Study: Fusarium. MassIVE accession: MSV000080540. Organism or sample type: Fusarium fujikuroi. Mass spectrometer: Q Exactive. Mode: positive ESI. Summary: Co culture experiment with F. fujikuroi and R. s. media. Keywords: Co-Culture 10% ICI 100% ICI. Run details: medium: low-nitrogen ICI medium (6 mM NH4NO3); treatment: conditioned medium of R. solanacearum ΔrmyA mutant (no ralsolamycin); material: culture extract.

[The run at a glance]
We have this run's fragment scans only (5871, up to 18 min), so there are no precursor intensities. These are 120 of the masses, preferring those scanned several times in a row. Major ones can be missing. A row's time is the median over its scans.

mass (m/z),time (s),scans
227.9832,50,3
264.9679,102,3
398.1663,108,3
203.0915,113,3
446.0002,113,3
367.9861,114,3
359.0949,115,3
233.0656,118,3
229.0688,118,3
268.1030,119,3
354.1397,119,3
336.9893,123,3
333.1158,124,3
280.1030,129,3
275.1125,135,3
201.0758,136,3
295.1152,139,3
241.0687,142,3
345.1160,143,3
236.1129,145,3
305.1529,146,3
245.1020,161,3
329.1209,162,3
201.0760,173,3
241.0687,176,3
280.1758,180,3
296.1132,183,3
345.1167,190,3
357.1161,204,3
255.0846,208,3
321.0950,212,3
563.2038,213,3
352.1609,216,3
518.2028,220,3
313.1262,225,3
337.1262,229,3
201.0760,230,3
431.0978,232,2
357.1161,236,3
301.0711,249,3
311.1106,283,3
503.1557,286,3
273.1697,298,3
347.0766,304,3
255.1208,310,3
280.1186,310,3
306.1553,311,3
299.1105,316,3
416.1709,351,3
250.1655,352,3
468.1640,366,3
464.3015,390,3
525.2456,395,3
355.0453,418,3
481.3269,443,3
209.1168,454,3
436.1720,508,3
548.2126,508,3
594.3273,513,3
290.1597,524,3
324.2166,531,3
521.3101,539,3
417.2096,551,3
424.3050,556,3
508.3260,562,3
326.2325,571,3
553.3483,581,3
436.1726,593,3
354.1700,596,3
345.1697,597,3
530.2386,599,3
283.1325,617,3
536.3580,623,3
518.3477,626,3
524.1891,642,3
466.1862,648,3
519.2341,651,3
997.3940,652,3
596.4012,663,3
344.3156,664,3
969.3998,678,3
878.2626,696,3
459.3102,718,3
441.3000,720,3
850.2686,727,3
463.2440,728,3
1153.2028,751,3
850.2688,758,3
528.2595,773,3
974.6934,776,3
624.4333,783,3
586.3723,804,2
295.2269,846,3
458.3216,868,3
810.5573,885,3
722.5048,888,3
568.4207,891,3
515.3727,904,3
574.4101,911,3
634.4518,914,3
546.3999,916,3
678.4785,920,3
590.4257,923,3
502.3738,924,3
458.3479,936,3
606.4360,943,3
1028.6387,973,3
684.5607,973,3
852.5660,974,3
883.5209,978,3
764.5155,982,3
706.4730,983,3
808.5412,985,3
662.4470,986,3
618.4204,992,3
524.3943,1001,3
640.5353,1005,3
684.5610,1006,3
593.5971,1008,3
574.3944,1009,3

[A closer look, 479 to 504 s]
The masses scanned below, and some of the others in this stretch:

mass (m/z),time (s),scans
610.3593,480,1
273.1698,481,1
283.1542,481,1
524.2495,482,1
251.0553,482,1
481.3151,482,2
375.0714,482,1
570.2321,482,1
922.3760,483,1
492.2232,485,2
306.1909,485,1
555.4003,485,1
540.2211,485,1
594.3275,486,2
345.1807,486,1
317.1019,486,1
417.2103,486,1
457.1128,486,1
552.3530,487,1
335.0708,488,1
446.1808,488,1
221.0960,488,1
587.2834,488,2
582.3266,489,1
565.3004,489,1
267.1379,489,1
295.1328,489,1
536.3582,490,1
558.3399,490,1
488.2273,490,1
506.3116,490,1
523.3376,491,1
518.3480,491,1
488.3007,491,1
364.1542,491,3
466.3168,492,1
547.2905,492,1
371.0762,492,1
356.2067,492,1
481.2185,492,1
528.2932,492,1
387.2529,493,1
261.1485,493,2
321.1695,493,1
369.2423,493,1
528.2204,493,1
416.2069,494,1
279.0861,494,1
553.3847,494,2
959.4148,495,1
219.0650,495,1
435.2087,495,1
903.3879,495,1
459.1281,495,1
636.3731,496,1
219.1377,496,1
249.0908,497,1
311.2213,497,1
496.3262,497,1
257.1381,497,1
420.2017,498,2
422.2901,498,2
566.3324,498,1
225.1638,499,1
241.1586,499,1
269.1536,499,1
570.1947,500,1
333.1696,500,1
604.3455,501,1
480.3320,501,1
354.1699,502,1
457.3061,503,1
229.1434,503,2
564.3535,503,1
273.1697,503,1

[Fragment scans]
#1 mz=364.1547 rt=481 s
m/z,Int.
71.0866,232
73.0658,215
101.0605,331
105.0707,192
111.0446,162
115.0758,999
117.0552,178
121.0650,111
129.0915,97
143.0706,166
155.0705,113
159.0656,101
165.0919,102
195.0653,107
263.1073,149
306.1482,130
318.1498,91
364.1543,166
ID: Ion formula probably C22H22NO4+. This scan alone may not settle the call.
Annotated peaks:
- 364.1543 = precursor
- 318.1498 = C21H20NO2+ (CH2O2 lost)
- 263.1073 = C18H15O2+ (C4H7NO2 lost)
- 195.0653 = C10H11O4+ (C12H11N lost)
- 165.0919 = C10H13O2+ (C12H9NO2 lost)
- 159.0656 = C7H11O4+
- 155.0705 = C8H11O3+
- 143.0706 = C7H11O3+
- 129.0915 = C7H13O2+
- 121.0650 = C8H9O+
- 117.0552 = C5H9O3+
- 115.0758 = C6H11O2+
- 111.0446 = C6H7O2+
- 105.0707 = C8H9+
- 101.0605 = C5H9O2+
- 73.0658 = C4H9O+
- 71.0866 = C5H11+

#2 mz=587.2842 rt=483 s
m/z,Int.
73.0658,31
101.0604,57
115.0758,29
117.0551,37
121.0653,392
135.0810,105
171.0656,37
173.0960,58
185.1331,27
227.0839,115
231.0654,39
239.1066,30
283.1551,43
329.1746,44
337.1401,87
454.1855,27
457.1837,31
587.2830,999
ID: By mass alone: 135.0810 C9H11O+, 121.0653 C8H9O+, 117.0551 C5H9O3+, 115.0758 C6H11O2+, 101.0604 C5H9O2+, 73.0658 C4H9O+. Formula: undetermined. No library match.

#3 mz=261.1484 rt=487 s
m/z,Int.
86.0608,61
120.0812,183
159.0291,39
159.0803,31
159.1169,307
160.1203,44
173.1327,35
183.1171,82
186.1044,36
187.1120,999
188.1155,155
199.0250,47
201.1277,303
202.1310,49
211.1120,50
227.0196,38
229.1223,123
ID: Formula only (level 4): ion C16H21O3+; adduct uncertain.
Annotated peaks:
- 229.1223 = C15H17O2+ (CH4O lost)
- 211.1120 = C15H15O+
- 201.1277 = C14H17O+ (C2H4O2 lost)
- 187.1120 = C13H15O+ (C3H6O2 lost)
- 183.1171 = C14H15+ (C2H6O3 lost)
- 159.1169 = C12H15+ (C4H6O3 lost)

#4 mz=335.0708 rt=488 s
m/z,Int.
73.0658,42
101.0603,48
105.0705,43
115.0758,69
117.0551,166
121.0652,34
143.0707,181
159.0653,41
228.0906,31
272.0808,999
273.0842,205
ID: By mass alone: 143.0707 C7H11O3+, 117.0551 C5H9O3+, 115.0758 C6H11O2+. Candidate ion formulas, none certain: C13H20O6PS+ 0.22. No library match.

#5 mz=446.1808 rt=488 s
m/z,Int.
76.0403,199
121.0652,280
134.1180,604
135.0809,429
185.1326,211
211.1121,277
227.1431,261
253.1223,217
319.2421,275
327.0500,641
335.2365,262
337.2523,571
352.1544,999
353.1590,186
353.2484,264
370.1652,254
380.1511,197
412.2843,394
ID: Ion formula probably C23H28NO8+.
Annotated peaks:
- 380.1511 = C22H22NO5+
- 370.1652 = C21H24NO5+ (C2H4O3 lost)
- 352.1544 = C21H22NO4+ (C2H6O4 lost)
- 253.1223 = C17H17O2+ (C6H11NO6 lost)
- 227.1431 = C16H19O+
- 211.1121 = C15H15O+
- 185.1326 = C14H17+
- 135.0809 = C9H11O+
- 134.1180 = C6H16NO2+
- 121.0652 = C8H9O+
- 76.0403 = C2H6NO2+

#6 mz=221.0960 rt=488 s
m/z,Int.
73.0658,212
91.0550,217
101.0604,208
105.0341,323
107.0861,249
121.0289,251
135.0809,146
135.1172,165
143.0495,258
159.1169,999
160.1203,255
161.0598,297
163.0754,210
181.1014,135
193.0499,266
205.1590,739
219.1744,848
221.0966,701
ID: Ion formula probably C16H13O+. This spectrum alone may not be enough to confirm it. Much of the strong signal is not assigned to this ion.

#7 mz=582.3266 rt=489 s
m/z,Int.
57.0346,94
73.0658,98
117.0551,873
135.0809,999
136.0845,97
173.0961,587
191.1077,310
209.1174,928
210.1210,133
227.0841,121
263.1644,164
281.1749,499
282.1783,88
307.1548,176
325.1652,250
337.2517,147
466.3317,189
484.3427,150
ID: Ion C30H48NO10+, likely [M+NH4]+ of C30H44O10; structure open. Class: Benzene and substituted derivatives.
Annotated peaks:
- 484.3427 = C27H48O7+•
- 466.3317 = C27H46O6+•
- 325.1652 = C17H25O6+
- 307.1548 = C17H23O5+
- 281.1749 = C16H25O4+
- 263.1644 = C16H23O3+
- 209.1174 = C12H17O3+
- 191.1077 = C12H15O2+
- 173.0961 = C12H13O+
- 135.0809 = C9H11O+
- 117.0551 = C5H9O3+
- 73.0658 = C4H9O+
- 57.0346 = C3H5O+

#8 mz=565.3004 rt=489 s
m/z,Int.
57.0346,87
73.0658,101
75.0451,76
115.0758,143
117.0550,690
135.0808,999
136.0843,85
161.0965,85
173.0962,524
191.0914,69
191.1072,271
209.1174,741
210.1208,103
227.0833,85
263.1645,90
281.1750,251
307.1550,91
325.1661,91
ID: Elutes with scan 7, and together they fit one molecule, C30H44O10, as [M+NH4]+ there and [M+H]+ here. So this ion is probably C30H45O10+.
Annotated peaks:
- 325.1661 = C17H25O6+
- 307.1550 = C17H23O5+
- 281.1750 = C16H25O4+
- 263.1645 = C16H23O3+
- 209.1174 = C12H17O3+
- 191.1072 = C12H15O2+
- 191.0914 = C8H15O5+
- 173.0962 = C12H13O+
- 161.0965 = C11H13O+
- 135.0808 = C9H11O+
- 117.0550 = C5H9O3+
- 115.0758 = C6H11O2+
- 75.0451 = C3H7O2+
- 73.0658 = C4H9O+
- 57.0346 = C3H5O+

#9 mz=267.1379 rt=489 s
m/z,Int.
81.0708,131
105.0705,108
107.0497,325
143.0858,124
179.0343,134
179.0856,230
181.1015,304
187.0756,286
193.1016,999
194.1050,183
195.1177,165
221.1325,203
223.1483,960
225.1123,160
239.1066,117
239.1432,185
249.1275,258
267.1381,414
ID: Composition C18H19O2+; not identified further.
Annotated peaks:
- 267.1381 = precursor
- 249.1275 = C18H17O+ (H2O lost)
- 239.1432 = C17H19O+ (CO lost)
- 239.1066 = C16H15O2+ (C2H4 lost)
- 223.1483 = C17H19+ (CO2 lost)
- 221.1325 = C17H17+ (CH2O2 lost)
- 195.1177 = C15H15+ (C3H4O2 lost)
- 193.1016 = C15H13+ (C3H6O2 lost)
- 187.0756 = C12H11O2+ (C6H8 lost)
- 181.1015 = C14H13+ (C4H6O2 lost)
- 179.0856 = C14H11+ (C4H8O2 lost)
- 143.0858 = C11H11+ (C7H8O2 lost)
- 107.0497 = C7H7O+ (C11H12O lost)
- 105.0705 = C8H9+ (C10H10O2 lost)
- 81.0708 = C6H9+ (C12H10O2 lost)

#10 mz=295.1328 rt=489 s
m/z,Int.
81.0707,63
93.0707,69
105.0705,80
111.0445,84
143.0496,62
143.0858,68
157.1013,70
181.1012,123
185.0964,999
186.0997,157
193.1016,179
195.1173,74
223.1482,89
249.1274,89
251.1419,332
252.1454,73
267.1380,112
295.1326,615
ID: Ion C19H19O3+, likely [M+H-2H2O]+ of C19H22O5; structure open. Class: Prenol lipids.
Annotated peaks:
- 295.1326 = precursor
- 267.1380 = C18H19O2+ (CO lost)
- 249.1274 = C18H17O+ (CH2O2 lost)
- 223.1482 = C17H19+ (C2O3 lost)
- 195.1173 = C15H15+ (C4H4O3 lost)
- 193.1016 = C15H13+ (C4H6O3 lost)
- 185.0964 = C13H13O+ (C6H6O2 lost)
- 181.1012 = C14H13+ (C5H6O3 lost)
- 157.1013 = C12H13+ (C7H6O3 lost)
- 143.0858 = C11H11+ (C8H8O3 lost)
- 143.0496 = C10H7O+ (C9H12O2 lost)
- 111.0445 = C6H7O2+ (C13H12O lost)
- 105.0705 = C8H9+ (C11H10O3 lost)
- 93.0707 = C7H9+
- 81.0707 = C6H9+

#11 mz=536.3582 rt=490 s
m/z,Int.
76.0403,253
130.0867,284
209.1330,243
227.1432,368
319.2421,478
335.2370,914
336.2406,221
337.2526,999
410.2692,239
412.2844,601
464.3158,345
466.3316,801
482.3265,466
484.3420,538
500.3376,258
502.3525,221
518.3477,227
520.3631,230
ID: Ion C30H50NO7+, likely [M+H]+ of C30H49NO7; structure open. Class: Steroids and steroid derivatives.
Annotated peaks:
- 518.3477 = C30H48NO6+ (H2O lost)
- 500.3376 = C30H46NO5+ (2 H2O lost)
- 482.3265 = C30H44NO4+ (3 H2O lost)
- 464.3158 = C30H42NO3+
- 412.2844 = C23H40O6+•
- 410.2692 = C23H38O6+•
- 227.1432 = C16H19O+
- 209.1330 = C16H17+
- 130.0867 = C6H12NO2+
- 76.0403 = C2H6NO2+

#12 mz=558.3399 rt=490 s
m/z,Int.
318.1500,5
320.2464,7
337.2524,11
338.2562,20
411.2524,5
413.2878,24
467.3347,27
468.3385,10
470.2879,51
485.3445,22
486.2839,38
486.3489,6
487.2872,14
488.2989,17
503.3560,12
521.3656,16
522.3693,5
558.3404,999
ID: Appears at about the same time as scan 11, and the two masses fit one molecule, C30H49NO7, as [M+H]+ there and [M+Na]+ here. That would make the ion C30H49NNaO7+.
Annotated peaks:
- 558.3404 = precursor
- 488.2989 = C26H43NNaO6+ (C4H6O lost)
- 486.2839 = C26H41NNaO6+ (C4H8O lost)
- 470.2879 = C26H41NNaO5+ (C4H8O2 lost)
- 413.2878 = C21H42NaO6+ (C9H7NO lost)
- 411.2524 = C24H36NaO4+ (C6H13NO3 lost)
- 338.2562 = C16H36NO6+

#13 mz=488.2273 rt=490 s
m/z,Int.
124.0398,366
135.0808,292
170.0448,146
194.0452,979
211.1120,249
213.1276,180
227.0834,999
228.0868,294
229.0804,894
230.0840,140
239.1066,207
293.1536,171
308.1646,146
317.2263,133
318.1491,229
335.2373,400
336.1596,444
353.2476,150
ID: Ion formula probably C26H34NO8+. Another ion of the same compound would help confirm this.
Annotated peaks:
- 353.2476 = C24H33O2+ (C2HNO6 lost)
- 336.1596 = C21H22NO3+ (C5H12O5 lost)
- 335.2373 = C24H31O+ (C2H3NO7 lost)
- 317.2263 = C24H29+ (C2H5NO8 lost)
- 308.1646 = C20H22NO2+ (C6H12O6 lost)
- 293.1536 = C20H21O2+ (C6H13NO6 lost)
- 239.1066 = C16H15O2+
- 213.1276 = C15H17O+
- 211.1120 = C15H15O+
- 194.0452 = C9H8NO4+
- 170.0448 = C7H8NO4+
- 135.0808 = C9H11O+
- 124.0398 = C6H6NO2+

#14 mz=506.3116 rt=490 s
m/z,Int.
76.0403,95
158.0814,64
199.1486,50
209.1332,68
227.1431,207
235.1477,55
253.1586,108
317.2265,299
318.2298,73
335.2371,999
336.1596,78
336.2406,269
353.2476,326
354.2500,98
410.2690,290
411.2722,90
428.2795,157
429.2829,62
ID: Ion C28H44NO7+, likely [M+H]+ of C28H43NO7; structure open.

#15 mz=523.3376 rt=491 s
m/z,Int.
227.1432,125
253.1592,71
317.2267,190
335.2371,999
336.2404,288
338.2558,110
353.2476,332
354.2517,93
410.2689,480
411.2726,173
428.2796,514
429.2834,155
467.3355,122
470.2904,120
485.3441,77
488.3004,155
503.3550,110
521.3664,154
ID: Appears at about the same time as scan 14, and together they fit one molecule, C28H43NO7, as [M+H]+ there and [M+NH4]+ here. That would make the ion C28H47N2O7+.

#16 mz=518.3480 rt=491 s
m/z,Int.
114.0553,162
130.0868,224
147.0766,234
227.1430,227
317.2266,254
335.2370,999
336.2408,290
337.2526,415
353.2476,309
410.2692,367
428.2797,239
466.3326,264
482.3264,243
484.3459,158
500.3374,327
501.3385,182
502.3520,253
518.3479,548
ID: Comes out with scan 11, and the two masses fit one molecule, C30H49NO7, as [M+H]+ there and [M+H-H2O]+ here. The ion is then C30H48NO6+.

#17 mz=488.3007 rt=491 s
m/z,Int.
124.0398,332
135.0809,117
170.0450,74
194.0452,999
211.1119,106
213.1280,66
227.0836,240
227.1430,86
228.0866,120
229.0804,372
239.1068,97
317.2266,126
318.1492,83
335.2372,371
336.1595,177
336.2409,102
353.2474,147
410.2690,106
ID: Likely glycocholic acid, CC(CCC(=O)NCC(=O)O)C1CCC2C3C(O)CC4CC(O)CCC4(C)C3CC(O)C12C or a close isomer (C26H43NO6, [M+Na]+). Another ion of the same compound would help confirm this.
Annotated peaks:
- 336.1595 = C18H24O6+•
- 317.2266 = C24H29+
- 239.1068 = C16H15O2+
- 227.1430 = C16H19O+
- 213.1280 = C15H17O+
- 211.1119 = C15H15O+
- 194.0452 = C9H8NO4+
- 170.0450 = C7H8NO4+
- 135.0809 = C9H11O+
- 124.0398 = C6H6NO2+

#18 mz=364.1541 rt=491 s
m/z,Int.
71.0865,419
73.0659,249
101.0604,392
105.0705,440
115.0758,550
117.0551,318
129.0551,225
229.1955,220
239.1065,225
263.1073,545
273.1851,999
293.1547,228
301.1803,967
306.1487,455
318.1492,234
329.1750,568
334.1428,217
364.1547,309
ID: Ion formula probably C22H22NO4+. This scan alone may not settle the call.
Annotated peaks:
- 364.1547 = precursor
- 318.1492 = C21H20NO2+ (CH2O2 lost)
- 306.1487 = C20H20NO2+ (C2H2O2 lost)
- 293.1547 = C20H21O2+ (C2HNO2 lost)
- 263.1073 = C18H15O2+ (C4H7NO2 lost)
- 239.1065 = C16H15O2+ (C6H7NO2 lost)
- 129.0551 = C6H9O3+
- 117.0551 = C5H9O3+
- 115.0758 = C6H11O2+
- 105.0705 = C8H9+
- 101.0604 = C5H9O2+
- 73.0659 = C4H9O+
- 71.0865 = C5H11+

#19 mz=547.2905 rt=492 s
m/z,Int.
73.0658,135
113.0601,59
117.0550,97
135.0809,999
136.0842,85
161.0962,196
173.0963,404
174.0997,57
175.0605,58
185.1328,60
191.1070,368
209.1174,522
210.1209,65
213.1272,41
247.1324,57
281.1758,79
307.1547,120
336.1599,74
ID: Comes out with scan 7, and the two masses fit one molecule, C30H44O10, as [M+NH4]+ there and [M+H-H2O]+ here. The ion is then C30H43O9+.
Annotated peaks:
- 307.1547 = C17H23O5+
- 281.1758 = C16H25O4+
- 213.1272 = C15H17O+
- 209.1174 = C12H17O3+
- 191.1070 = C12H15O2+
- 185.1328 = C14H17+
- 175.0605 = C7H11O5+
- 173.0963 = C12H13O+
- 161.0962 = C11H13O+
- 135.0809 = C9H11O+
- 117.0550 = C5H9O3+
- 113.0601 = C6H9O2+
- 73.0658 = C4H9O+

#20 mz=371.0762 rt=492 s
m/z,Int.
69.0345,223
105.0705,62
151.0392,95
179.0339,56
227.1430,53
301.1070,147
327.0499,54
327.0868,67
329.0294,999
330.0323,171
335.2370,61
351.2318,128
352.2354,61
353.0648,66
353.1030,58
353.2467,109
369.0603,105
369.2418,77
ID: Ion formula probably C19H15O8+. Another ion of the same compound would help confirm this.
Annotated peaks:
- 329.0294 = C16H9O8+ (C3H6 lost)
- 327.0868 = C18H15O6+ (CO2 lost)
- 327.0499 = C17H11O7+ (C2H4O lost)
- 179.0339 = C9H7O4+ (C10H8O4 lost)
- 151.0392 = C8H7O3+
- 105.0705 = C8H9+
- 69.0345 = C4H5O+

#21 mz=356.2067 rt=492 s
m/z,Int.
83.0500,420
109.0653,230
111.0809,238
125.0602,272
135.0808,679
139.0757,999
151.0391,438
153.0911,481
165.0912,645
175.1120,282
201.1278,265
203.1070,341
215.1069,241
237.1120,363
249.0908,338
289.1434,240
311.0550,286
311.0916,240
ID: Ion C18H30NO6+, likely [M+NH4]+ of C18H26O6; structure open.
Annotated peaks:
- 289.1434 = C17H21O4+
- 237.1120 = C13H17O4+ (C5H13NO2 lost)
- 175.1120 = C12H15O+ (C6H15NO5 lost)
- 165.0912 = C10H13O2+ (C8H17NO4 lost)
- 153.0911 = C9H13O2+
- 151.0391 = C8H7O3+
- 139.0757 = C8H11O2+
- 135.0808 = C9H11O+
- 125.0602 = C7H9O2+
- 111.0809 = C7H11O+
- 109.0653 = C7H9O+
- 83.0500 = C5H7O+

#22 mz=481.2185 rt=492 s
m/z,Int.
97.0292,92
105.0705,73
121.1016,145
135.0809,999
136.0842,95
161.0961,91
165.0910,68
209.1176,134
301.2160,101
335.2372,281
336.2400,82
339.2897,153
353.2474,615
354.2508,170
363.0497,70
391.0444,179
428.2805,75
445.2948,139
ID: By mass alone: 135.0809 C9H11O+, 121.1016 C9H13+, 105.0705 C8H9+, 97.0292 C5H5O2+. Formula: undetermined. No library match.

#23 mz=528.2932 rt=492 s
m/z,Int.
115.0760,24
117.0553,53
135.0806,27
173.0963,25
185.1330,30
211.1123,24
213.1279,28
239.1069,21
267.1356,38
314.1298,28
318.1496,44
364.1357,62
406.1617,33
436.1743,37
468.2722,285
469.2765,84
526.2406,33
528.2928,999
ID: Appears at about the same time as scan 14, and the two masses fit one molecule, C28H43NO7, as [M+H]+ there and [M+Na]+ here. So this ion is probably C28H43NNaO7+.
Annotated peaks:
- 528.2928 = precursor
- 468.2722 = C26H39NNaO5+ (C2H4O2 lost)
- 267.1356 = C16H20NaO2+
- 239.1069 = C16H15O2+
- 213.1279 = C15H17O+
- 211.1123 = C15H15O+
- 185.1330 = C14H17+
- 173.0963 = C12H13O+
- 135.0806 = C9H11O+
- 117.0553 = C5H9O3+
- 115.0760 = C6H11O2+

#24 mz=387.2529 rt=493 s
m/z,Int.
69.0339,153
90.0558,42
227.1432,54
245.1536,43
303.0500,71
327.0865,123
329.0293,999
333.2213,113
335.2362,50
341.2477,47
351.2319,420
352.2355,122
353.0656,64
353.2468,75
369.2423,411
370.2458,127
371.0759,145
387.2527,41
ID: Ion formula probably C24H35O4+. Another ion of the same compound would help confirm this. Much of the strong signal is not assigned to this ion.

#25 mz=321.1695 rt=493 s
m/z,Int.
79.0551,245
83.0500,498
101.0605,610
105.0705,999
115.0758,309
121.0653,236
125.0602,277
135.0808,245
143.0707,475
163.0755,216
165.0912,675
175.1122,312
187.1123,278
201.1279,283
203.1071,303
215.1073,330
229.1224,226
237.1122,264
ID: Elutes with scan 21, and together they fit one molecule, C18H26O6, as [M+NH4]+ there and [M+H-H2O]+ here. So this ion is probably C18H25O5+.
Annotated peaks:
- 237.1122 = C13H17O4+ (C5H8O lost)
- 229.1224 = C15H17O2+ (C3H8O3 lost)
- 215.1073 = C14H15O2+ (C4H10O3 lost)
- 203.1071 = C13H15O2+ (C5H10O3 lost)
- 201.1279 = C14H17O+ (C4H8O4 lost)
- 187.1123 = C13H15O+ (C5H10O4 lost)
- 175.1122 = C12H15O+ (C6H10O4 lost)
- 165.0912 = C10H13O2+ (C8H12O3 lost)
- 163.0755 = C10H11O2+ (C8H14O3 lost)
- 143.0707 = C7H11O3+ (C11H14O2 lost)
- 135.0808 = C9H11O+ (C9H14O4 lost)
- 125.0602 = C7H9O2+ (C11H16O3 lost)
- 121.0653 = C8H9O+
- 115.0758 = C6H11O2+
- 105.0705 = C8H9+
- 101.0605 = C5H9O2+
- 83.0500 = C5H7O+
- 79.0551 = C6H7+

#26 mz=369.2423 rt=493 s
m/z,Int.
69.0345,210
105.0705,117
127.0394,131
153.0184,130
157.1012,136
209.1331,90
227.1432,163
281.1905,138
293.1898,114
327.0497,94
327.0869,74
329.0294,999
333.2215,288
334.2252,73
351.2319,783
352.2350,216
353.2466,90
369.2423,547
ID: Composition C24H33O3+; not identified further.
Annotated peaks:
- 369.2423 = precursor
- 351.2319 = C24H31O2+ (H2O lost)
- 333.2215 = C24H29O+ (2 H2O lost)
- 293.1898 = C21H25O+ (C3H8O2 lost)
- 281.1905 = C20H25O+ (C4H8O2 lost)
- 227.1432 = C16H19O+ (C8H14O2 lost)
- 209.1331 = C16H17+ (C8H16O3 lost)
- 157.1012 = C12H13+
- 127.0394 = C6H7O3+
- 105.0705 = C8H9+
- 69.0345 = C4H5O+

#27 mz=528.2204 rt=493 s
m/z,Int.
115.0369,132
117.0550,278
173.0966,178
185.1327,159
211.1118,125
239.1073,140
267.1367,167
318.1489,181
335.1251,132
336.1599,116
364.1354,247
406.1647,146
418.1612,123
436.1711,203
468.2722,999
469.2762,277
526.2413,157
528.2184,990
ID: By mass alone: 117.0550 C5H9O3+. Formula: undetermined. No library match.

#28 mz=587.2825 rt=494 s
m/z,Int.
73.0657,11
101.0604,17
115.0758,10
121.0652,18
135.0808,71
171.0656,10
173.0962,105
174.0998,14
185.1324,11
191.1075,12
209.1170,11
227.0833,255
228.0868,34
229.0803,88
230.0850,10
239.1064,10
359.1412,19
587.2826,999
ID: Appears at about the same time as scan 7, and together they fit one molecule, C30H44O10, as [M+NH4]+ there and [M+Na]+ here. So this ion is probably C30H44NaO10+.
Annotated peaks:
- 587.2826 = precursor
- 191.1075 = C12H15O2+
- 185.1324 = C14H17+
- 173.0962 = C12H13O+
- 135.0808 = C9H11O+
- 121.0652 = C8H9O+
- 115.0758 = C6H11O2+
- 101.0604 = C5H9O2+
- 73.0657 = C4H9O+

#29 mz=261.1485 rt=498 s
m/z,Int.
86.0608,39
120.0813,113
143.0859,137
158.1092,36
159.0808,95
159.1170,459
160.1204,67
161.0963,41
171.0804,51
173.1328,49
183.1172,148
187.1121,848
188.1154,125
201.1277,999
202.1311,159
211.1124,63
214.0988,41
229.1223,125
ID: Formula only (level 4): ion C16H21O3+; adduct uncertain.
Annotated peaks:
- 229.1223 = C15H17O2+ (CH4O lost)
- 211.1124 = C15H15O+
- 201.1277 = C14H17O+ (C2H4O2 lost)
- 187.1121 = C13H15O+ (C3H6O2 lost)
- 183.1172 = C14H15+ (C2H6O3 lost)
- 173.1328 = C13H17+ (C3H4O3 lost)
- 171.0804 = C12H11O+ (C4H10O2 lost)
- 161.0963 = C11H13O+ (C5H8O2 lost)
- 159.1170 = C12H15+ (C4H6O3 lost)
- 159.0808 = C11H11O+ (C5H10O2 lost)
- 143.0859 = C11H11+ (C5H10O3 lost)

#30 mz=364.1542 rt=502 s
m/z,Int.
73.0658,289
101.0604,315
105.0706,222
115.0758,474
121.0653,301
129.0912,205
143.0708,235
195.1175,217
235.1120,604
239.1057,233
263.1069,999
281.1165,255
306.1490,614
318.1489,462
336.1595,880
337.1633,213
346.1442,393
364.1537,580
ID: Ion formula probably C22H22NO4+.
Annotated peaks:
- 364.1537 = precursor
- 346.1442 = C22H20NO3+ (H2O lost)
- 336.1595 = C21H22NO3+ (CO lost)
- 318.1489 = C21H20NO2+ (CH2O2 lost)
- 306.1490 = C20H20NO2+ (C2H2O2 lost)
- 263.1069 = C18H15O2+ (C4H7NO2 lost)
- 235.1120 = C17H15O+ (C5H7NO3 lost)
- 195.1175 = C15H15+ (C7H7NO4 lost)
- 143.0708 = C7H11O3+
- 129.0912 = C7H13O2+
- 121.0653 = C8H9O+
- 115.0758 = C6H11O2+
- 105.0706 = C8H9+
- 101.0604 = C5H9O2+
- 73.0658 = C4H9O+

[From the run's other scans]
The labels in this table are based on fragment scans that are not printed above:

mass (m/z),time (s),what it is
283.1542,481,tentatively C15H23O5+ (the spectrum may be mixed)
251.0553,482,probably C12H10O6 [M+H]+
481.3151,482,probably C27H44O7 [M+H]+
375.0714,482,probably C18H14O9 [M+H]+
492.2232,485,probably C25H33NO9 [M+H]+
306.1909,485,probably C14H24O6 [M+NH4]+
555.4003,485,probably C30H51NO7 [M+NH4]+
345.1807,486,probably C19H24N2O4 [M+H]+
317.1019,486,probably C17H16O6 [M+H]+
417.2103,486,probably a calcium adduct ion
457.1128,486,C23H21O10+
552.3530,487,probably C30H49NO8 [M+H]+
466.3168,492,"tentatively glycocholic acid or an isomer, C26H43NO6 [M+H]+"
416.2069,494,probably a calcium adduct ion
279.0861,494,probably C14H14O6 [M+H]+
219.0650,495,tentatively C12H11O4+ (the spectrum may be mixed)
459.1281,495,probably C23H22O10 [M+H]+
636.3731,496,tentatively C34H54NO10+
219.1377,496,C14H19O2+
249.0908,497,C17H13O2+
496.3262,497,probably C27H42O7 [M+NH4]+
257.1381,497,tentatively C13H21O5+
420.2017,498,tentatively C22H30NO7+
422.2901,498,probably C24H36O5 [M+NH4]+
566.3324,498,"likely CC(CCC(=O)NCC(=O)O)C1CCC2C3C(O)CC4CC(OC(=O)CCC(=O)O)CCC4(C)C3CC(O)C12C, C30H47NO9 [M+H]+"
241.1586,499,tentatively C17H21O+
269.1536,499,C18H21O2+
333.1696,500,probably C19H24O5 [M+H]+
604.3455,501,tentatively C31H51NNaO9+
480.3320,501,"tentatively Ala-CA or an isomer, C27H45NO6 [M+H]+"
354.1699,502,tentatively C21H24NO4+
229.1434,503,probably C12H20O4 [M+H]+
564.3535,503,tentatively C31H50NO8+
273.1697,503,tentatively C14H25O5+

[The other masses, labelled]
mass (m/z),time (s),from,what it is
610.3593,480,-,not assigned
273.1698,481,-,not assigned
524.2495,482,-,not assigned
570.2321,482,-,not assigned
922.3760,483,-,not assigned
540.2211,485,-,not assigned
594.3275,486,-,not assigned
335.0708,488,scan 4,not assigned
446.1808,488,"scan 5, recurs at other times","tentatively C23H28NO8+ (perhaps background, or a peak's tail)"
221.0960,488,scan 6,tentatively C16H13O+ (the spectrum may be mixed)
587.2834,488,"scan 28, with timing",probably [M+Na]+ of the molecule that gives 565.3004 (C30H44O10)
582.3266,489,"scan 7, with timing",probably [M+NH4]+ of the molecule that gives 565.3004 (C30H44O10)
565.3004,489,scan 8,probably C30H44O10 [M+H]+
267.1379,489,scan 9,C18H19O2+
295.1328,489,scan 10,probably C19H22O5 [M+H-2H2O]+
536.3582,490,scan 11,probably C30H49NO7 [M+H]+
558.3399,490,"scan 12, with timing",probably [M+Na]+ of the molecule that gives 536.3582 (C30H49NO7)
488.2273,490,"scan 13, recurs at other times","tentatively C26H34NO8+ (perhaps background, or a peak's tail)"
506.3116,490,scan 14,probably C28H43NO7 [M+H]+
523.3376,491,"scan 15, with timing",probably [M+NH4]+ of the molecule that gives 506.3116 (C28H43NO7)
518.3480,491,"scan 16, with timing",probably [M+H-H2O]+ of the molecule that gives 536.3582 (C30H49NO7)
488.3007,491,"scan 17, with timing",probably [M+Na]+ of the molecule that gives 466.3168 (tentatively glycocholic acid or an isomer)
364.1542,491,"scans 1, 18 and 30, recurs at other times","tentatively C22H22NO4+ (perhaps background, or a peak's tail)"
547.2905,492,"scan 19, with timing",probably [M+H-H2O]+ of the molecule that gives 565.3004 (C30H44O10)
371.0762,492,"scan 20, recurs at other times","tentatively C19H15O8+ (perhaps background, or a peak's tail)"
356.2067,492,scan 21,probably C18H26O6 [M+NH4]+
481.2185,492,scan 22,not assigned
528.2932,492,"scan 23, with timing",probably [M+Na]+ of the molecule that gives 506.3116 (C28H43NO7)
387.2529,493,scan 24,tentatively C24H35O4+ (the spectrum may be mixed)
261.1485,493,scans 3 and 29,C16H21O3+
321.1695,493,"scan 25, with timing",probably [M+H-H2O]+ of the molecule that gives 356.2067 (C18H26O6)
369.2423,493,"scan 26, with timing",probably [M+H-2H2O]+ of the molecule that gives 422.2901 (C24H36O5)
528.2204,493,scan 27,not assigned
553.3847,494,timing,probably [M+NH4]+ of the molecule that gives 536.3582 (C30H49NO7)
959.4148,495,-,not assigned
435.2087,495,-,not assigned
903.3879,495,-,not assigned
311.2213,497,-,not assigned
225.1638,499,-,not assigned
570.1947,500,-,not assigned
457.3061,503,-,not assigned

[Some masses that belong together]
- At 489 s, 4 masses probably come from one molecule, C30H44O10: 565.3004 [M+H]+, 587.2834 [M+Na]+, 582.3266 [M+NH4]+ and 547.2905 [M+H-H2O]+.
- At 490 s, 4 masses probably come from one molecule, C30H49NO7: 536.3582 [M+H]+, 558.3399 [M+Na]+, 553.3847 [M+NH4]+ and 518.3480 [M+H-H2O]+.
- At 490 s, 3 masses probably come from one molecule, C28H43NO7: 506.3116 [M+H]+, 528.2932 [M+Na]+ and 523.3376 [M+NH4]+.
- At 492 s, 2 masses probably come from one molecule, tentatively glycocholic acid or an isomer (C26H43NO6): 466.3168 [M+H]+ and 488.3007 [M+Na]+.
- At 492 s, 2 masses probably come from one molecule, C18H26O6: 356.2067 [M+NH4]+ and 321.1695 [M+H-H2O]+.
- At 498 s, 2 masses probably come from one molecule, C24H36O5: 422.2901 [M+NH4]+ and 369.2423 [M+H-2H2O]+.